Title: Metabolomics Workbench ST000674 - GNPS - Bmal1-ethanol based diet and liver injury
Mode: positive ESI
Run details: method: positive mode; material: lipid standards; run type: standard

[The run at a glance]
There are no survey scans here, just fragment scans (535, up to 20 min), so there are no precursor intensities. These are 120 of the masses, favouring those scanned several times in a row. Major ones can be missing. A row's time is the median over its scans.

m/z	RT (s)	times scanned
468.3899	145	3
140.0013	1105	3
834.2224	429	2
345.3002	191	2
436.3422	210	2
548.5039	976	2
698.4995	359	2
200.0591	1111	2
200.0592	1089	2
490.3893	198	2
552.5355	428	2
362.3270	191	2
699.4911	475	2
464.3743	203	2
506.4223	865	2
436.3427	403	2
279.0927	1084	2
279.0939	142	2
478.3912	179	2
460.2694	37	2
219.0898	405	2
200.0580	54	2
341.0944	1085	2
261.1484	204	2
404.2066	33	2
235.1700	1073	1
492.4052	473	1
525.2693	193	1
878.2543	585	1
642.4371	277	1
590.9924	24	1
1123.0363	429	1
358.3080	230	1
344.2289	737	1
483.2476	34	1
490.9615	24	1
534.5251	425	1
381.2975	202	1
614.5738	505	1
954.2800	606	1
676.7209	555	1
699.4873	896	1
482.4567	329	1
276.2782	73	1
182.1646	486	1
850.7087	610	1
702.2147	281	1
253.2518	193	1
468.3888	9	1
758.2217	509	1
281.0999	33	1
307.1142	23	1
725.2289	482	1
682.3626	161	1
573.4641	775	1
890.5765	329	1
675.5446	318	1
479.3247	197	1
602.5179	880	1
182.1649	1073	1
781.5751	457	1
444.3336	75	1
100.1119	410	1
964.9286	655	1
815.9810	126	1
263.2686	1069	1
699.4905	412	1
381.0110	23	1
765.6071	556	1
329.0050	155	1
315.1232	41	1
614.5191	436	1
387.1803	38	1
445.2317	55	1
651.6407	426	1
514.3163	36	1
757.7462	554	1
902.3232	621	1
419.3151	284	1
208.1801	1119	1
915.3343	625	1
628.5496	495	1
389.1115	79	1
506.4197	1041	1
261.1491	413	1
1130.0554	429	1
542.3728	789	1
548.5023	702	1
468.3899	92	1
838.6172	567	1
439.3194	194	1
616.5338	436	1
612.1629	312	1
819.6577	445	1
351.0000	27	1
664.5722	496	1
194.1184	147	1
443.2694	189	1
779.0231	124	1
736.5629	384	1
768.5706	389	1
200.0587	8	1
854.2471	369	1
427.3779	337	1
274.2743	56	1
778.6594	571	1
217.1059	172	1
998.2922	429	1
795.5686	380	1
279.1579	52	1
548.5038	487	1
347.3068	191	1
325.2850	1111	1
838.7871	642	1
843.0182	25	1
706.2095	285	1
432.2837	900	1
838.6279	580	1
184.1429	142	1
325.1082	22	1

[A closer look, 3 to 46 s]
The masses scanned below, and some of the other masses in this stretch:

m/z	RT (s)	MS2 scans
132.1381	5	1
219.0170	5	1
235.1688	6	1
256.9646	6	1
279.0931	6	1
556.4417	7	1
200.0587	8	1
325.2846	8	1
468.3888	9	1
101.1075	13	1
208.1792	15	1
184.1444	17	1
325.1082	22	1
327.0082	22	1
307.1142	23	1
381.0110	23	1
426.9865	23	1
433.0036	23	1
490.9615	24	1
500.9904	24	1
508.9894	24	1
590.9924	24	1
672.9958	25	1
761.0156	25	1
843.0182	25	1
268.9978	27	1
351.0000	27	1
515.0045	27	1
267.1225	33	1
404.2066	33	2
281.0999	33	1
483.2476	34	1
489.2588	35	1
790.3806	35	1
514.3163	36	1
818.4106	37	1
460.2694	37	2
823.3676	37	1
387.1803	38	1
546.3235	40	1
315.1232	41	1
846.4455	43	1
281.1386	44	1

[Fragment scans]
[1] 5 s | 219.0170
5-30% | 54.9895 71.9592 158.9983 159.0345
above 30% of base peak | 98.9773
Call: Likely calcium adduct ion: CaC4H9N3O5+. Estimated probability 0.62.

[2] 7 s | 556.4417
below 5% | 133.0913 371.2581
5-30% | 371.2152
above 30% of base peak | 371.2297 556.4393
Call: Tentatively Octaethylene glycol monododecyl ether, CCCCCCCCCCCCOCCOCCOCCOCCOCCOCCOCCOCCO or a related isomer (C28H58O9, [M+NH4]+). Estimated probability 0.52. Likely class: Organooxygen compounds.
Peak assignments:
  371.2297 = C16H35O9+ loss of C12H27N
  556.4393 = precursor
Possible structures for C28H58O9 [M+NH4]+ (probability):
  Octaethylene glycol monododecyl ether, CCCCCCCCCCCCOCCOCCOCCOCCOCCOCCOCCOCCO 0.31
  CCCCCCCCCCC(C)OCCOCCOCCOCCOCCOCCOCCOCCO (in silico) 0.04
  something else 0.65

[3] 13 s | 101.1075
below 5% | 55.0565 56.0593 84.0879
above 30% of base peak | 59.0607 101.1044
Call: Mass differences fit C3H6 to 59.0607. Small ions: 59.0607 C2H7N2+. Tentative formulas, best first: C5H13N2+, score 0.10. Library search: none.

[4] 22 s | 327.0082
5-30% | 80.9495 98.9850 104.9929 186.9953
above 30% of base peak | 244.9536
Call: Best ion formula, uncertain: C9H19Cl3O4P+. A better scan would help confirm this.

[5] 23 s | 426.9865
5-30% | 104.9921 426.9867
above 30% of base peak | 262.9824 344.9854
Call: Reads as inorganic or metal-containing ion. Estimated probability 0.80.

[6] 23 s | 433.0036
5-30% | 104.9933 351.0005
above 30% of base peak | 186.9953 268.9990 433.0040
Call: Likely salt cluster ion: C10H15O10Na6+. Estimated probability 0.83.

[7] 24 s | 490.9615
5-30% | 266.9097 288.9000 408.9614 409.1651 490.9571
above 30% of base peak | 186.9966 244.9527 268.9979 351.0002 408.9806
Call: Likely salt cluster ion: C10H15O10ClNa7+. Estimated probability 0.64.

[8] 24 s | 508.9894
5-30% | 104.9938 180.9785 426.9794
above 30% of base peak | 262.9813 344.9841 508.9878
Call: Reads as inorganic or metal-containing ion. Estimated probability 0.80.

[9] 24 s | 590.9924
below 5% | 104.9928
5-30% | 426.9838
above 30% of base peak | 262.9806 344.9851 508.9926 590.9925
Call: Reads as inorganic or metal-containing ion. Estimated probability 0.80.

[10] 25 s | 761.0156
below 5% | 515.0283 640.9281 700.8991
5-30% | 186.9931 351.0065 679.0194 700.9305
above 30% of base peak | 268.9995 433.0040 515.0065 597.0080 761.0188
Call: Likely salt cluster ion: C18H27O18Na10+. Estimated probability 0.86.

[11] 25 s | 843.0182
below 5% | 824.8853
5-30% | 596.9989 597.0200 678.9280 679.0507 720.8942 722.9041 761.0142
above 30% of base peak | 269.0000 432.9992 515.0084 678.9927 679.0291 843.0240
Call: Likely salt cluster ion: C20H30O20Na11+. A better scan would help confirm this. Estimated probability 0.80.

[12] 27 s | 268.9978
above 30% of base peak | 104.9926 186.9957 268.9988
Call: Likely salt cluster ion: C6H9O6Na4+. Estimated probability 0.97.

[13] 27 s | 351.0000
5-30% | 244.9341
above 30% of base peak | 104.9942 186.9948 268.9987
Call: Likely salt cluster ion: C8H12O8Na5+. Estimated probability 0.88.

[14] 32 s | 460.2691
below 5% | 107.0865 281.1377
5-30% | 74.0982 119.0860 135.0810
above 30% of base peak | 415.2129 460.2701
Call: Best ion formula, uncertain: C26H38NO6+. Estimated probability 0.59.
Peak assignments:
  74.0982 = C4H12N+
  107.0865 = C8H11+
  119.0860 = C9H11+
  135.0810 = C9H11O+
  281.1377 = C15H21O5+ loss of C11H17NO
  415.2129 = C24H31O6+ loss of C2H7N
  460.2701 = precursor

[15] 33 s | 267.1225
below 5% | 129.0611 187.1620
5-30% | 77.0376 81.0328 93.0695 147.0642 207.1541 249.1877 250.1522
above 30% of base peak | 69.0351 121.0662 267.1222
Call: The ion is C14H19O5+. A better scan would help confirm this. Estimated probability 0.96.
Peak assignments:
  69.0351 = C4H5O+ loss of C10H14O4
  77.0376 = C6H5+ loss of C8H14O5
  81.0328 = C5H5O+ loss of C9H14O4
  93.0695 = C7H9+ loss of C7H10O5
  121.0662 = C8H9O+ loss of C6H10O4
  147.0642 = C6H11O4+ loss of C8H8O
  267.1222 = precursor

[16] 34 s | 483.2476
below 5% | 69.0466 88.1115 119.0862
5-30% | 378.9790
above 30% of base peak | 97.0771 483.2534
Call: Small ions: 119.0862 C9H11+, 97.0771 C5H9N2+. Formula: undetermined. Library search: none.

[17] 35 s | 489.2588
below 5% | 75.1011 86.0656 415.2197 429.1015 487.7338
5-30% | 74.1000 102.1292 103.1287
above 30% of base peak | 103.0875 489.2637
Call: Small ions: 103.0875 C4H11N2O+, 102.1292 C6H16N+. Formula: undetermined. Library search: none.

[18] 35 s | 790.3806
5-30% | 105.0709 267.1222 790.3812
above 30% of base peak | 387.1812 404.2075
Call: C44H56NO12+; most likely C22H26O6 as [2M+NH4]+. No structure assigned. This ion alone may not settle the call. Estimated probability 0.85.
Peak assignments:
  105.0709 = C8H9+
  267.1222 = C14H19O5+
  387.1812 = C22H27O6+
  404.2075 = C22H30NO6+
  790.3812 = precursor

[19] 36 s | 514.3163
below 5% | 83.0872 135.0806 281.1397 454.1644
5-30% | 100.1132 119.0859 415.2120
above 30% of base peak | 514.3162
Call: Small ions: 100.1132 C6H14N+, 83.0872 C6H11+. Tentative formulas, best first: C30H44NO6+, score 0.29. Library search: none.

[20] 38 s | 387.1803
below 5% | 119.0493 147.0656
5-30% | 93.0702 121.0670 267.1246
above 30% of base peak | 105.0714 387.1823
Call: Appears at about the same time as scan 18, and the two masses fit one molecule, C22H26O6, as [2M+NH4]+ there and [M+H]+ here. That would make the ion C22H27O6+.
Peak assignments:
  93.0702 = C7H9+
  105.0714 = C8H9+
  119.0493 = C8H7O+
  147.0656 = C6H11O4+
  267.1246 = C14H19O5+ loss of C8H8O
  387.1823 = precursor
Possible structures for C22H26O6 [M+H]+ (probability):
  Cc1ccc(C2OC3COC(c4ccc(C)cc4)OC3C(C(O)CO)O2)cc1 0.51
  Cc1ccc(C2OCC(C3OC(c4ccc(C)cc4)OC3C(O)CO)O2)cc1 0.05
  Cc1ccc(C2OCC(C(O)C(O)C3COC(c4ccc(C)cc4)O3)O2)cc1 0.04
  something else 0.40

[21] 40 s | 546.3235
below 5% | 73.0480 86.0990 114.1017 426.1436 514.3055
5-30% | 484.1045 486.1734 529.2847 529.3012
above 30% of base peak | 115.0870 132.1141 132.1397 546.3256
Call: Mass differences fit NH3 to 529.3012. Small ions: 132.1397 C7H18NO+, 132.1141 C5H14N3O+, 115.0870 C5H11N2O+. Formula: undetermined. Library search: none.

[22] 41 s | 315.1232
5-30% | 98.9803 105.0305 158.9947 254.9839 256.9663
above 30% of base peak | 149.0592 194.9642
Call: [M+H]+ of C18H18O5, probably Diethylene glycol dibenzoate, O=C(OCCOCCOC(=O)c1ccccc1)c1ccccc1. Some main peaks are unassigned, so the spectrum may be mixed.

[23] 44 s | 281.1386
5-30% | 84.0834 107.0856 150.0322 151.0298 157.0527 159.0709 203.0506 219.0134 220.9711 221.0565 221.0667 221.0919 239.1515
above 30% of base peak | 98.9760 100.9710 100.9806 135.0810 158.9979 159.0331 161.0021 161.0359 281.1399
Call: The ion is C15H21O5+. A better scan would help confirm this. Some main peaks are unassigned, so the spectrum may be mixed.

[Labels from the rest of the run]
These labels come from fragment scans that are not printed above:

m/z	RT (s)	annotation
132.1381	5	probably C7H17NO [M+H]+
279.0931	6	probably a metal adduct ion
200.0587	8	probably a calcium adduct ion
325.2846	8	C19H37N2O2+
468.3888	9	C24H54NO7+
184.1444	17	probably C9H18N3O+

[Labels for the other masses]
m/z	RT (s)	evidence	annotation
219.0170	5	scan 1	probably a calcium adduct ion
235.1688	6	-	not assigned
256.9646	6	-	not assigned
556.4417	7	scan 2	tentatively Octaethylene glycol monododecyl ether or an isomer, C28H58O9 [M+NH4]+, usually a lab contaminant
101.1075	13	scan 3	not assigned
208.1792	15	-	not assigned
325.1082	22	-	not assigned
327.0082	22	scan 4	tentatively C9H19Cl3O4P+
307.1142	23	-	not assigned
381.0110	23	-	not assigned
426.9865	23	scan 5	probably an inorganic or metal-containing ion
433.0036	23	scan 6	probably a salt cluster ion
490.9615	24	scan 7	probably a salt cluster ion
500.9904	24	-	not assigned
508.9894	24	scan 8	probably an inorganic or metal-containing ion
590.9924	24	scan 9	probably an inorganic or metal-containing ion
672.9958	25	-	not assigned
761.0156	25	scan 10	probably a salt cluster ion
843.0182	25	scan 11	probably a salt cluster ion
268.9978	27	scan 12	probably a salt cluster ion
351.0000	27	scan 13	probably a salt cluster ion
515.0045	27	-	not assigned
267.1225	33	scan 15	probably C14H19O5+
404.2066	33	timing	probably [M+NH4]+ of the molecule that gives 387.1803 (C22H26O6)
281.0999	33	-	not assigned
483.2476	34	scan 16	not assigned
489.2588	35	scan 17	not assigned
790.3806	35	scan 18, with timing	probably [2M+NH4]+ of the molecule that gives 387.1803 (C22H26O6)
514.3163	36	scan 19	not assigned
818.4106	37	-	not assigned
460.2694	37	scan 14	tentatively C26H38NO6+
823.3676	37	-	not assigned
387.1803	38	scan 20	probably C22H26O6 [M+H]+
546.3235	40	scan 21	not assigned
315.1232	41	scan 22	likely Diethylene glycol dibenzoate, C18H18O5 [M+H]+ (the spectrum may be mixed), usually a lab contaminant
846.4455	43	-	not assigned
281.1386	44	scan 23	probably C15H21O5+ (the spectrum may be mixed)

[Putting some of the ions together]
- At 38 s, 3 masses probably come from one molecule, C22H26O6: 387.1803 [M+H]+, 404.2066 [M+NH4]+ and 790.3806 [2M+NH4]+.